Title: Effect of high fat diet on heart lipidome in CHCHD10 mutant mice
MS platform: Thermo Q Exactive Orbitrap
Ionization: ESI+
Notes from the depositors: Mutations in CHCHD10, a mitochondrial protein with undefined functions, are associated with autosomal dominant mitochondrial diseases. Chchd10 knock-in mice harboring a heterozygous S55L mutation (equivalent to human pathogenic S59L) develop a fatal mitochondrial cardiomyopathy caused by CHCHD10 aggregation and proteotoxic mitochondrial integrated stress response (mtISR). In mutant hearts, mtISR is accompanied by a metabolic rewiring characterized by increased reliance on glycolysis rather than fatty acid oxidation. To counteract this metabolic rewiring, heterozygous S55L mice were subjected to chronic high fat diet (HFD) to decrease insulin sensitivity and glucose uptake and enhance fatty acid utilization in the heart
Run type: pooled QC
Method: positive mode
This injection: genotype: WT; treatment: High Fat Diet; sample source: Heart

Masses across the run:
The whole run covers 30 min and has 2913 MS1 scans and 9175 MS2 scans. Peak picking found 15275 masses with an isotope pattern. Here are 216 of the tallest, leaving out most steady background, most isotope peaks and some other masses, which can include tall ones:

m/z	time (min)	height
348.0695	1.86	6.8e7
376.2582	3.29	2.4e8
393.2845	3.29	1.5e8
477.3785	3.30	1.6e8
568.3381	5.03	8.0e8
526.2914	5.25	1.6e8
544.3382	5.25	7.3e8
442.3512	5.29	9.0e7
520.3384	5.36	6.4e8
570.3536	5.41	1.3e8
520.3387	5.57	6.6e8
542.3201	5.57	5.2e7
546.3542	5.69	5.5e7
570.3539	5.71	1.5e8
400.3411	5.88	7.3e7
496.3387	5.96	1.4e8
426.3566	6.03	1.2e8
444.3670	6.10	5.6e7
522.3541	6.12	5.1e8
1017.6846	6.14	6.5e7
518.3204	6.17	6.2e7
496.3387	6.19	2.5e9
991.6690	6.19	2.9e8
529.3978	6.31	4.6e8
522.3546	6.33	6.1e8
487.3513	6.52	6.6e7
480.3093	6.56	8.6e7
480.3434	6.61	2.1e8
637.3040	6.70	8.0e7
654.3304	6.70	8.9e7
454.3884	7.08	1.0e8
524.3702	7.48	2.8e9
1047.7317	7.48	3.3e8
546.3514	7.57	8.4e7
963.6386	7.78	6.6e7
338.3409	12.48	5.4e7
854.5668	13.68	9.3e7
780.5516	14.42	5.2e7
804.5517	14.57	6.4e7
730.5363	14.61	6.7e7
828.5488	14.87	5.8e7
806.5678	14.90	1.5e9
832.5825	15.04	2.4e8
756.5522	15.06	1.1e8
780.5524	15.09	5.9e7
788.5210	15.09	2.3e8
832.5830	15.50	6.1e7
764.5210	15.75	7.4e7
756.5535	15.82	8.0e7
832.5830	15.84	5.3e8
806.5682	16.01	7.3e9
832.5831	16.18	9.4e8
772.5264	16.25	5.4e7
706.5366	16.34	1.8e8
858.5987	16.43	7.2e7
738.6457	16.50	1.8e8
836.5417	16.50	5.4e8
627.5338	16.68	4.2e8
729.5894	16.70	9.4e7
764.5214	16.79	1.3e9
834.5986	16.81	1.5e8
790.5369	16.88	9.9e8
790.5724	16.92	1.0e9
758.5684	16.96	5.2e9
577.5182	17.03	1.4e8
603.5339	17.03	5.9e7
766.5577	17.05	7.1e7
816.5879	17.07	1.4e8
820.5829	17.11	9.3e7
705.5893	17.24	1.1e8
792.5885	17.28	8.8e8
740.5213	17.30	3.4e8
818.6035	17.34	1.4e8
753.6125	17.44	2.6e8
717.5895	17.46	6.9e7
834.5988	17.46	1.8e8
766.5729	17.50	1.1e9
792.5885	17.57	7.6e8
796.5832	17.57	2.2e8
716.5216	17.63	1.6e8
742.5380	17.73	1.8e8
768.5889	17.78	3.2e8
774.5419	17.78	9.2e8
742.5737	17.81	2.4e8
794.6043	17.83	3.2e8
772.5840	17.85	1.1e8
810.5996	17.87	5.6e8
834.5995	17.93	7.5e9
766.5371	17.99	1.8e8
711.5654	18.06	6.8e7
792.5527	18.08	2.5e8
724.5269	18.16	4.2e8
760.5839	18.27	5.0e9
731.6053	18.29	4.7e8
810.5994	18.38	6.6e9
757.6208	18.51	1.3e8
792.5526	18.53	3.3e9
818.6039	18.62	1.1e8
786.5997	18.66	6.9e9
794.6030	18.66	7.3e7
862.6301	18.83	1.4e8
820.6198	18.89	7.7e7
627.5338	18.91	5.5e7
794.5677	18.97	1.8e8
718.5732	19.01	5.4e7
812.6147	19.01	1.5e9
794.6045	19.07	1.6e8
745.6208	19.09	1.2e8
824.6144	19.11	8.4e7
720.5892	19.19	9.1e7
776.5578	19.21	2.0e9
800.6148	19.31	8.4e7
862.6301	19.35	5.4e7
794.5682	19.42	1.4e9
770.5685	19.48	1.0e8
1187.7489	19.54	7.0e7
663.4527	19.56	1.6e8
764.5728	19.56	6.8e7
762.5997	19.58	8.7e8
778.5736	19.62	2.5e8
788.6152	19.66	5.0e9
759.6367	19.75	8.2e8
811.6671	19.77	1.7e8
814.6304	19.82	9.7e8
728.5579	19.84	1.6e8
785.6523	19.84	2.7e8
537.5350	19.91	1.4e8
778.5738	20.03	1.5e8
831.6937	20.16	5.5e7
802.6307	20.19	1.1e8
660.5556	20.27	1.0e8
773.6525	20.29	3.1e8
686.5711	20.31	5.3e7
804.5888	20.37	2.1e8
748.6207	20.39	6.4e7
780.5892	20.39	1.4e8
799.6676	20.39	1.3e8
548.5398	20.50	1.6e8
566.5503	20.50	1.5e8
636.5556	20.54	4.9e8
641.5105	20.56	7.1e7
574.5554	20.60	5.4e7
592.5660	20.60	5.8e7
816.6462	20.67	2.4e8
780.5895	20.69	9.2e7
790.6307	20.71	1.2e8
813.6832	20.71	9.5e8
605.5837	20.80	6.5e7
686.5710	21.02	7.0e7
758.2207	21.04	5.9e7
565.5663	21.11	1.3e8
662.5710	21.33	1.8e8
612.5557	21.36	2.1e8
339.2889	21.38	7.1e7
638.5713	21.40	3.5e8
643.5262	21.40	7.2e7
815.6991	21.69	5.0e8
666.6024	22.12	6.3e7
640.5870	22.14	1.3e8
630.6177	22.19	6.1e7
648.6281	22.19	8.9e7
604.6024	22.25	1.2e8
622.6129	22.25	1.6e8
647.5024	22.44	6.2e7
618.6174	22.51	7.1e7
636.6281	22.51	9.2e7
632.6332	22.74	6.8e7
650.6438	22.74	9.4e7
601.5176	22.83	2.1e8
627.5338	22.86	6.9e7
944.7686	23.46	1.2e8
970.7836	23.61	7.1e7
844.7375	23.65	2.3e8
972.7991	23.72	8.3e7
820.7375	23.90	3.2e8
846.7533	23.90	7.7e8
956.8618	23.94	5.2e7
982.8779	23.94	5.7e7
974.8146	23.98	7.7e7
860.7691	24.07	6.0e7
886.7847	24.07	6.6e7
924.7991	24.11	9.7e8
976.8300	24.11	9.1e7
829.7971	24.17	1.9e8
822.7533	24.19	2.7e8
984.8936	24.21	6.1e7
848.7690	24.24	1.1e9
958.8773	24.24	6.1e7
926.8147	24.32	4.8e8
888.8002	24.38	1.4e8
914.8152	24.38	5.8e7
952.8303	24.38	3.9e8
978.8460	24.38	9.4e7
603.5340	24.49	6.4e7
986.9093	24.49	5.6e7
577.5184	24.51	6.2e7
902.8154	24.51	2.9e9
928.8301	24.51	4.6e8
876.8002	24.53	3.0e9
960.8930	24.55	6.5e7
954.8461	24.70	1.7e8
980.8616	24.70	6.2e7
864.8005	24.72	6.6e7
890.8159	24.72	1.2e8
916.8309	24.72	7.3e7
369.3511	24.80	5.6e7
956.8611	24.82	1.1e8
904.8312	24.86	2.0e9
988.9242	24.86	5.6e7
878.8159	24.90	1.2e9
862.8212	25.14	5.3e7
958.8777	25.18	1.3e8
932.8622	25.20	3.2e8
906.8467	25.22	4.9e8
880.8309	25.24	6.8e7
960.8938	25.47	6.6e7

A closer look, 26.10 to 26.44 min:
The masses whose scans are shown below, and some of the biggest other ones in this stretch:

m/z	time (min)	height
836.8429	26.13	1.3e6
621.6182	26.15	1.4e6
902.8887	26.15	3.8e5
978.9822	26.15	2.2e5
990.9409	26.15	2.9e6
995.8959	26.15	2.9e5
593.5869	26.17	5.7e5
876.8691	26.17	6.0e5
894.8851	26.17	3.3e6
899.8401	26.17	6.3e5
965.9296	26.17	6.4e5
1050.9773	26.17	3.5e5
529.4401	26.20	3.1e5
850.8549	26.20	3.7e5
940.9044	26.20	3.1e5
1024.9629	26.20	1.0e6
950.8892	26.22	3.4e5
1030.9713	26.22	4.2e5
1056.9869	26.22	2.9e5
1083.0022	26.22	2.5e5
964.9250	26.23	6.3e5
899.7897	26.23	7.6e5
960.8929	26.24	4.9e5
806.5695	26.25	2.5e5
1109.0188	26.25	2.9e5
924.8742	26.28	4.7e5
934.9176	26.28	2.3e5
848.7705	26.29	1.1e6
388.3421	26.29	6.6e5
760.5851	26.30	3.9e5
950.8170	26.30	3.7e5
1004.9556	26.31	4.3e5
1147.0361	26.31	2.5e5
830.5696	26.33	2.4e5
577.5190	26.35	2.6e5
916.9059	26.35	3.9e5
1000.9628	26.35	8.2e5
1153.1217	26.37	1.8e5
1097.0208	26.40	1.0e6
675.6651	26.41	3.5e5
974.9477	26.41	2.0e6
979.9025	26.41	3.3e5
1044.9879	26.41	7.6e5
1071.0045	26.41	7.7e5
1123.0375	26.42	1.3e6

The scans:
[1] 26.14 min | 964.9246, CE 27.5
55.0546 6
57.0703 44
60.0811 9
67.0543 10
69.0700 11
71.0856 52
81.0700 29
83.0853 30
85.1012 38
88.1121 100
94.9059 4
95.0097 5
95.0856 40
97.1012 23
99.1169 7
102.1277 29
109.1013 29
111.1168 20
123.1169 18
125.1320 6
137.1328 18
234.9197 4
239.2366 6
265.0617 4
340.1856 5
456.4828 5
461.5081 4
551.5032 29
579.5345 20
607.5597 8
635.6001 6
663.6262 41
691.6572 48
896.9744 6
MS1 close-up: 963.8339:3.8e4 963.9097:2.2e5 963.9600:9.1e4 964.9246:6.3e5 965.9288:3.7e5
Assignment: Composition C61H122NO6+; not identified further.
Peaks:
- 691.6572 C45H87O4+
- 663.6262 C43H83O4+
- 579.5345 C37H71O4+
- 551.5032 C35H67O4+
- 461.5081 C33H65+
- 239.2366 C16H31O+
- 137.1328 C10H17+
- 125.1320 C9H17+
- 123.1169 C9H15+
- 111.1168 C8H15+
- 109.1013 C8H13+
- 99.1169 C7H15+
- 97.1012 C7H13+
- 95.0856 C7H11+
- 85.1012 C6H13+
- 83.0853 C6H11+
- 81.0700 C6H9+
- 71.0856 C5H11+
- 69.0700 C5H9+
- 67.0543 C5H7+
- 57.0703 C4H9+
- 55.0546 C4H7+

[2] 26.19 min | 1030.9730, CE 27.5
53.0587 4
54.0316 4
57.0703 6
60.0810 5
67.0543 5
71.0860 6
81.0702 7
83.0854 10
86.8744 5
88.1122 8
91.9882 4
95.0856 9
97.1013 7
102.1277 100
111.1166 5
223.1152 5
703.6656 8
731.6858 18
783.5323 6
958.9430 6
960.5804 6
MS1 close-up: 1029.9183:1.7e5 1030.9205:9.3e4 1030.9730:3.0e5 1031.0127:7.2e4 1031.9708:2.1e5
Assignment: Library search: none. No confident formula. Low-mass fragments fit 111.1166 C8H15+, 102.1277 C6H16N+, 97.1013 C7H13+, 95.0856 C7H11+, 88.1122 C5H14N+, 83.0854 C6H11+, 81.0702 C6H9+, 71.0860 C5H11+, 60.0810 C3H10N+, 57.0703 C4H9+.

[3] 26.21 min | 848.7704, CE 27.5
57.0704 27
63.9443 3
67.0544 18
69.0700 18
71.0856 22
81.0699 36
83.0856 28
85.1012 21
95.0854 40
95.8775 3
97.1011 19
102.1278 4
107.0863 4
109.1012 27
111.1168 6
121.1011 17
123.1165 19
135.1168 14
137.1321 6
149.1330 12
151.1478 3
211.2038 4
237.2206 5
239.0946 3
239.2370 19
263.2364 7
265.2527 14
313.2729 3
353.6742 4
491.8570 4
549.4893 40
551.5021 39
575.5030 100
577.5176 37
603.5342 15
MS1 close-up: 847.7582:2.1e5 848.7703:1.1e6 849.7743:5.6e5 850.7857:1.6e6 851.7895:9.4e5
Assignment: [M+NH4]+ of TG 50:2, C53H98O6 (rule-based lipid annotation).
Peaks:
- 603.5342 C39H71O4+
- 577.5176 C37H69O4+
- 575.5030 C37H67O4+
- 551.5021 C35H67O4+
- 549.4893 C35H65O4+
- 265.2527 C18H33O+
- 263.2364 C18H31O+
- 239.2370 C16H31O+
- 237.2206 C16H29O+
- 149.1330 C11H17+
- 137.1321 C10H17+
- 135.1168 C10H15+
- 123.1165 C9H15+
- 121.1011 C9H13+
- 111.1168 C8H15+
- 109.1012 C8H13+
- 97.1011 C7H13+
- 95.0854 C7H11+
- 85.1012 C6H13+
- 83.0856 C6H11+
- 81.0699 C6H9+
- 71.0856 C5H11+
- 69.0700 C5H9+
- 67.0544 C5H7+
- 57.0704 C4H9+

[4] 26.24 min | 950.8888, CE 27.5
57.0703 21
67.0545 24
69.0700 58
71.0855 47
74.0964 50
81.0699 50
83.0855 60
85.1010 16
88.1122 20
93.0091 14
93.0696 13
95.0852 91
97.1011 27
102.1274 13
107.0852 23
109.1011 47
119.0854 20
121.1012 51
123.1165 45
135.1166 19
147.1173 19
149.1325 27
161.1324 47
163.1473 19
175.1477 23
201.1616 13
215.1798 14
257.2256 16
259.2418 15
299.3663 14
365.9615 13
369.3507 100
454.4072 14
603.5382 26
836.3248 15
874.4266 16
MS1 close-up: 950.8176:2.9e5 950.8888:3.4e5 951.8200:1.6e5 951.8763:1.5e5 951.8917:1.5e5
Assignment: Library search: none. No confident formula. Low-mass fragments fit 163.1473 C12H19+, 161.1324 C12H17+, 149.1325 C11H17+, 147.1173 C11H15+, 135.1166 C10H15+, 123.1165 C9H15+, 121.1012 C9H13+, 119.0854 C9H11+, 109.1011 C8H13+, 107.0852 C8H11+, 102.1274 C6H16N+, 97.1011 C7H13+, 95.0852 C7H11+, 93.0696 C7H9+, 88.1122 C5H14N+, 85.1010 C6H13+, 83.0855 C6H11+, 81.0699 C6H9+, 74.0964 C4H12N+, 71.0855 C5H11+, 69.0700 C5H9+, 67.0545 C5H7+, 57.0703 C4H9+.

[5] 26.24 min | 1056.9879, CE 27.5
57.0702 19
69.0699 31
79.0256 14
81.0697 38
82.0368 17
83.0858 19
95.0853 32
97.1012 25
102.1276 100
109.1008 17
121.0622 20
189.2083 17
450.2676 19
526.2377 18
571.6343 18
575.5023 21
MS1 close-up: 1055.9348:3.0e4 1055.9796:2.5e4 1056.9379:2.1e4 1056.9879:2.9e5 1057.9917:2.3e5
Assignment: Best ion formula, uncertain: C68H130NO6+.
Peaks:
- 109.1008 C8H13+
- 97.1012 C7H13+
- 95.0853 C7H11+
- 83.0858 C6H11+
- 81.0697 C6H9+
- 69.0699 C5H9+
- 57.0702 C4H9+

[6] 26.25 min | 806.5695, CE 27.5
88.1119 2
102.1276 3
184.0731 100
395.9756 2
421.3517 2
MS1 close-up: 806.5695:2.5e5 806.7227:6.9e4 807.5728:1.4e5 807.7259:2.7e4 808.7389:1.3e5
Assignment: Lipid: PC 38:6 (C46H80NO8P, [M+H]+). Sum composition; the individual chains are not resolved.

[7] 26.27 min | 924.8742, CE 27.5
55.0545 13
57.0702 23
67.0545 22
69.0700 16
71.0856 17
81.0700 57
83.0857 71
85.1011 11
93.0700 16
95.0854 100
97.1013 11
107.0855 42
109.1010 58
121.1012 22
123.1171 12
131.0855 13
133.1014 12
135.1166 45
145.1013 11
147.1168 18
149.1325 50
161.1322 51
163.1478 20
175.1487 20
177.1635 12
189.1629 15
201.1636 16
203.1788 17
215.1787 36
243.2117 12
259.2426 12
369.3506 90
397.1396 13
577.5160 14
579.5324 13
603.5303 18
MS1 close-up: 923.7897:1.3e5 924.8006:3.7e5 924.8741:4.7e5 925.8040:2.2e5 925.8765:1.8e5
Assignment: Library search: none. No confident formula. Low-mass fragments fit 163.1478 C12H19+, 161.1322 C12H17+, 149.1325 C11H17+, 147.1168 C11H15+, 145.1013 C11H13+, 135.1166 C10H15+, 133.1014 C10H13+, 131.0855 C10H11+, 123.1171 C9H15+, 121.1012 C9H13+, 109.1010 C8H13+, 107.0855 C8H11+, 97.1013 C7H13+, 95.0854 C7H11+, 93.0700 C7H9+, 85.1011 C6H13+, 83.0857 C6H11+, 81.0700 C6H9+, 71.0856 C5H11+, 69.0700 C5H9+, 67.0545 C5H7+, 57.0702 C4H9+, 55.0545 C4H7+.

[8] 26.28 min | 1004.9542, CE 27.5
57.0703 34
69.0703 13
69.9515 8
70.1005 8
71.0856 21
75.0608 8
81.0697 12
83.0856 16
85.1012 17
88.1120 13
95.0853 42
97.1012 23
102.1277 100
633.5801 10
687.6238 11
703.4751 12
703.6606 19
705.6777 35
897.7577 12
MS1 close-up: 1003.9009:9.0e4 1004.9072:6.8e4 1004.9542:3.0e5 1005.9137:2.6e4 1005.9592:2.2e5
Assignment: Composition C64H126NO6+; not identified further.
Peaks:
- 705.6777 C46H89O4+
- 703.6606 C46H87O4+
- 633.5801 C41H77O4+
- 97.1012 C7H13+
- 95.0853 C7H11+
- 85.1012 C6H13+
- 83.0856 C6H11+
- 81.0697 C6H9+
- 71.0856 C5H11+
- 69.0703 C5H9+
- 57.0703 C4H9+

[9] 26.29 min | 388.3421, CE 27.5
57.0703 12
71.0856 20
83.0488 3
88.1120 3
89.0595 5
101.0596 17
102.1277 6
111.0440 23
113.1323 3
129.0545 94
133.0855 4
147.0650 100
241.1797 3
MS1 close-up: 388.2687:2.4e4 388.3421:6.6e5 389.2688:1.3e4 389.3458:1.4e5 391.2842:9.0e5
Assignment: Composition C22H46NO4+; not identified further. Likely class: Fatty Acyls.
Peaks:
- 147.0650 C6H11O4+
- 129.0545 C6H9O3+
- 111.0440 C6H7O2+
- 101.0596 C5H9O2+
- 71.0856 C5H11+
- 57.0703 C4H9+

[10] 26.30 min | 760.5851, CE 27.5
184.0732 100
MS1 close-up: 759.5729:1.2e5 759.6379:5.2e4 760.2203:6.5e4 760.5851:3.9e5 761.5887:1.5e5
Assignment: PC 34:1, C42H82NO8P, [M+H]+; phosphatidylcholine by its class-specific fragments. Sum composition; the individual chains are not resolved.

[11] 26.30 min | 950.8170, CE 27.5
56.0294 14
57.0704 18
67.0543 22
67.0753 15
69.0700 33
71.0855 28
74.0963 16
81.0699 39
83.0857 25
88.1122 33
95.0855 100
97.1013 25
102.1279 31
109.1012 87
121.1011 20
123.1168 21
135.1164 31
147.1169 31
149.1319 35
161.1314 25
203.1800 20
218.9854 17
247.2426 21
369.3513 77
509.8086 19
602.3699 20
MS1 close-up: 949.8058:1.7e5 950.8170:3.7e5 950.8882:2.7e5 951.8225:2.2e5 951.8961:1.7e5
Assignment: Best ion formula, uncertain: C61H108NO6+.
Peaks:
- 369.3513 C27H45+
- 247.2426 C18H31+
- 203.1800 C15H23+
- 161.1314 C12H17+
- 149.1319 C11H17+
- 147.1169 C11H15+
- 135.1164 C10H15+
- 123.1168 C9H15+
- 121.1011 C9H13+
- 109.1012 C8H13+
- 102.1279 C6H16N+
- 97.1013 C7H13+
- 95.0855 C7H11+
- 88.1122 C5H14N+
- 83.0857 C6H11+
- 81.0699 C6H9+
- 74.0963 C4H12N+
- 71.0855 C5H11+
- 69.0700 C5H9+
- 67.0543 C5H7+
- 57.0704 C4H9+

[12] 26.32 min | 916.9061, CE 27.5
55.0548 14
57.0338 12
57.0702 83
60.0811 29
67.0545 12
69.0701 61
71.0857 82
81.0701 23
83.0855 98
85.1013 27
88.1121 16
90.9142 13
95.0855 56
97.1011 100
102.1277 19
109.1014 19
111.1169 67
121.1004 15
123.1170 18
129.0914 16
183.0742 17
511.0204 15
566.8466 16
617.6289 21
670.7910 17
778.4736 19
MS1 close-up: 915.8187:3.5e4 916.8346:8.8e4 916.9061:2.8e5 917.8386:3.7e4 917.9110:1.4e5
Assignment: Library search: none. No confident formula. Low-mass fragments fit 129.0914 C7H13O2+, 123.1170 C9H15+, 121.1004 C9H13+, 111.1169 C8H15+, 109.1014 C8H13+, 102.1277 C6H16N+, 97.1011 C7H13+, 95.0855 C7H11+, 88.1121 C5H14N+, 85.1013 C6H13+, 83.0855 C6H11+, 81.0701 C6H9+, 71.0857 C5H11+, 69.0701 C5H9+, 67.0545 C5H7+, 60.0811 C3H10N+, 57.0702 C4H9+, 57.0338 C3H5O+, 55.0548 C4H7+.

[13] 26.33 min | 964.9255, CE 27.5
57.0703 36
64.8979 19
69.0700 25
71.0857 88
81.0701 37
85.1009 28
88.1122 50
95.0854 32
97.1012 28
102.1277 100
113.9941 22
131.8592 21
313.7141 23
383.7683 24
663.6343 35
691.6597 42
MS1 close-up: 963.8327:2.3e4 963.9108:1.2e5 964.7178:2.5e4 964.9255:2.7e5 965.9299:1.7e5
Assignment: Best ion formula, uncertain: C61H122NO6+. Likely class: Glycerolipids.
Peaks:
- 691.6597 C45H87O4+
- 113.9941 C4H2O4+•
- 97.1012 C7H13+
- 95.0854 C7H11+
- 85.1009 C6H13+
- 81.0701 C6H9+
- 71.0857 C5H11+
- 69.0700 C5H9+
- 57.0703 C4H9+

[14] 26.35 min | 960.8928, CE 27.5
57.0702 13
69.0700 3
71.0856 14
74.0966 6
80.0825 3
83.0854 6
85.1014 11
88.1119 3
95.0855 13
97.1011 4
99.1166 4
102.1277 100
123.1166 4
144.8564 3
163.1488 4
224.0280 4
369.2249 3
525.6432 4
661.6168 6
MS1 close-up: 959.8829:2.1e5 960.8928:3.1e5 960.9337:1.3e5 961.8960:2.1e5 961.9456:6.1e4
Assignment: Best ion formula, uncertain: C61H118NO6+.
Peaks:
- 123.1166 C9H15+
- 97.1011 C7H13+
- 95.0855 C7H11+
- 85.1014 C6H13+
- 83.0854 C6H11+
- 71.0856 C5H11+
- 57.0702 C4H9+

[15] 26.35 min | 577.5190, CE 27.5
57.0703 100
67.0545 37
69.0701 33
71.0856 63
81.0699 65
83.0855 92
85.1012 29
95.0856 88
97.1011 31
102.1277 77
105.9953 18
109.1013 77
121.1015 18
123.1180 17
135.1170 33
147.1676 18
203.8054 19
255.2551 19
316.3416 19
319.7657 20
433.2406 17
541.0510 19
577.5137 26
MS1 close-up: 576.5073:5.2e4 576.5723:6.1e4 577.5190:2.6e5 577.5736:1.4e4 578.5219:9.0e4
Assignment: Best ion formula, uncertain: C37H69O4+.
Peaks:
- 577.5137 precursor
- 135.1170 C10H15+
- 121.1015 C9H13+
- 109.1013 C8H13+
- 97.1011 C7H13+
- 95.0856 C7H11+
- 85.1012 C6H13+
- 83.0855 C6H11+
- 81.0699 C6H9+
- 71.0856 C5H11+
- 69.0701 C5H9+
- 67.0545 C5H7+
- 57.0703 C4H9+

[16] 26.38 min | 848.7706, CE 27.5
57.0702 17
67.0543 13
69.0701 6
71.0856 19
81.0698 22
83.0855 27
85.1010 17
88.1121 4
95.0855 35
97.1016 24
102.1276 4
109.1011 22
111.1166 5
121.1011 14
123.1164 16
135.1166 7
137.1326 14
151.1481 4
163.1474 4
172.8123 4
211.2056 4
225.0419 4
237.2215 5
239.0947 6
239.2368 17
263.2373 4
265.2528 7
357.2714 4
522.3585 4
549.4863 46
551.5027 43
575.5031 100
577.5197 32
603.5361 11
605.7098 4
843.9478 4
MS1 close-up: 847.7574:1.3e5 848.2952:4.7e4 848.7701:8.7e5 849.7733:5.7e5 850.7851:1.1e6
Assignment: Lipid: TG 50:2 (C53H98O6, [M+NH4]+).
Peaks:
- 603.5361 C39H71O4+
- 577.5197 C37H69O4+
- 575.5031 C37H67O4+
- 551.5027 C35H67O4+
- 549.4863 C35H65O4+
- 265.2528 C18H33O+
- 263.2373 C18H31O+
- 239.2368 C16H31O+
- 237.2215 C16H29O+
- 151.1481 C11H19+
- 137.1326 C10H17+
- 135.1166 C10H15+
- 123.1164 C9H15+
- 121.1011 C9H13+
- 111.1166 C8H15+
- 109.1011 C8H13+
- 102.1276 C6H16N+
- 97.1016 C7H13+
- 95.0855 C7H11+
- 85.1010 C6H13+
- 83.0855 C6H11+
- 81.0698 C6H9+
- 71.0856 C5H11+
- 69.0701 C5H9+
- 67.0543 C5H7+
- 57.0702 C4H9+

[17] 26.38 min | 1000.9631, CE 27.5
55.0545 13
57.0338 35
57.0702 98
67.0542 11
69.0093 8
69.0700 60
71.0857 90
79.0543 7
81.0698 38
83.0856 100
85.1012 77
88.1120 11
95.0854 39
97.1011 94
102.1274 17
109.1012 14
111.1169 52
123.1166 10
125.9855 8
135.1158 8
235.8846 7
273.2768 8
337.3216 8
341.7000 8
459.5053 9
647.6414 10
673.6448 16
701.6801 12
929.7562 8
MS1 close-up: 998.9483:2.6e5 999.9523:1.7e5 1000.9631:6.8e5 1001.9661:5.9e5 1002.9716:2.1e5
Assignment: Best ion formula, uncertain: C65H126NO5+. This ion alone may not settle the call.
Peaks:
- 701.6801 C47H89O3+
- 135.1158 C10H15+
- 123.1166 C9H15+
- 111.1169 C8H15+
- 109.1012 C8H13+
- 102.1274 C6H16N+
- 97.1011 C7H13+
- 95.0854 C7H11+
- 88.1120 C5H14N+
- 85.1012 C6H13+
- 83.0856 C6H11+
- 81.0698 C6H9+
- 79.0543 C6H7+
- 71.0857 C5H11+
- 69.0700 C5H9+
- 67.0542 C5H7+
- 57.0702 C4H9+
- 57.0338 C3H5O+
- 55.0545 C4H7+

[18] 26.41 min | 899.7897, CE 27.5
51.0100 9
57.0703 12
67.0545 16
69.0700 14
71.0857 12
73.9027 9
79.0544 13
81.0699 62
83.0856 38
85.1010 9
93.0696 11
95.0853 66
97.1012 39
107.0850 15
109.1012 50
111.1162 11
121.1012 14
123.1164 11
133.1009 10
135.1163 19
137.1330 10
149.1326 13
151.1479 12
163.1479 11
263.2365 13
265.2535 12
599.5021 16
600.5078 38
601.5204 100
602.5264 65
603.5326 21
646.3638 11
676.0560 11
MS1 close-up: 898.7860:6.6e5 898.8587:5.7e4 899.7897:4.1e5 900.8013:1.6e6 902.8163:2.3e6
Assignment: Best ion formula, uncertain: C57H104NO6+.

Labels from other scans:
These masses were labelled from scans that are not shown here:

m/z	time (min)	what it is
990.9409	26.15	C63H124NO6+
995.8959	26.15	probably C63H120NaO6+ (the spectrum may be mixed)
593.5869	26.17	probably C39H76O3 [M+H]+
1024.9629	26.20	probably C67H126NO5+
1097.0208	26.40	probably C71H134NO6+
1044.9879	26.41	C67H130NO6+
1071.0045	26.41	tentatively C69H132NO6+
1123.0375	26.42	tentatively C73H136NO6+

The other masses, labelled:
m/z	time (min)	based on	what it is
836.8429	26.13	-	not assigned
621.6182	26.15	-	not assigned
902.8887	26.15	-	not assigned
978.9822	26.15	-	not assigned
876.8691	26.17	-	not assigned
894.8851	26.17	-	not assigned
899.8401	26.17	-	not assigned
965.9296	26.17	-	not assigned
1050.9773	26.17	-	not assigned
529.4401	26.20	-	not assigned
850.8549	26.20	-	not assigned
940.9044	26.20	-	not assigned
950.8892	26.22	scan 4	not assigned
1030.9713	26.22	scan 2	not assigned
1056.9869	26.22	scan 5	tentatively C68H130NO6+
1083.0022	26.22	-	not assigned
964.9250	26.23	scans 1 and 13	C61H122NO6+
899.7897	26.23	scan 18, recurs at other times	perhaps an isotope peak of C57H104NO6+ (perhaps background, or a peak's tail)
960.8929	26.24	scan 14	tentatively C61H118NO6+
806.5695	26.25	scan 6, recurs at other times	PC 38:6, C46H80NO8P [M+H]+ (perhaps background, or a peak's tail)
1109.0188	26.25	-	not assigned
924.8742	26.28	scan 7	not assigned
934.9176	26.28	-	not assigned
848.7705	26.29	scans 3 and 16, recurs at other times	TG 50:2, C53H98O6 [M+NH4]+ (perhaps background, or a peak's tail)
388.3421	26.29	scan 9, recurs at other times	C22H46NO4+ (perhaps background, or a peak's tail)
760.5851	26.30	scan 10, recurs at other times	PC 34:1, C42H82NO8P [M+H]+ (perhaps background, or a peak's tail)
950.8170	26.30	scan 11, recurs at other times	tentatively C61H108NO6+ (perhaps background, or a peak's tail)
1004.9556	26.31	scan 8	C64H126NO6+
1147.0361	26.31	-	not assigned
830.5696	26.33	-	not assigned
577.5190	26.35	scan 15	tentatively C37H69O4+
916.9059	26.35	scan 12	not assigned
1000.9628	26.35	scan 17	tentatively C65H126NO5+
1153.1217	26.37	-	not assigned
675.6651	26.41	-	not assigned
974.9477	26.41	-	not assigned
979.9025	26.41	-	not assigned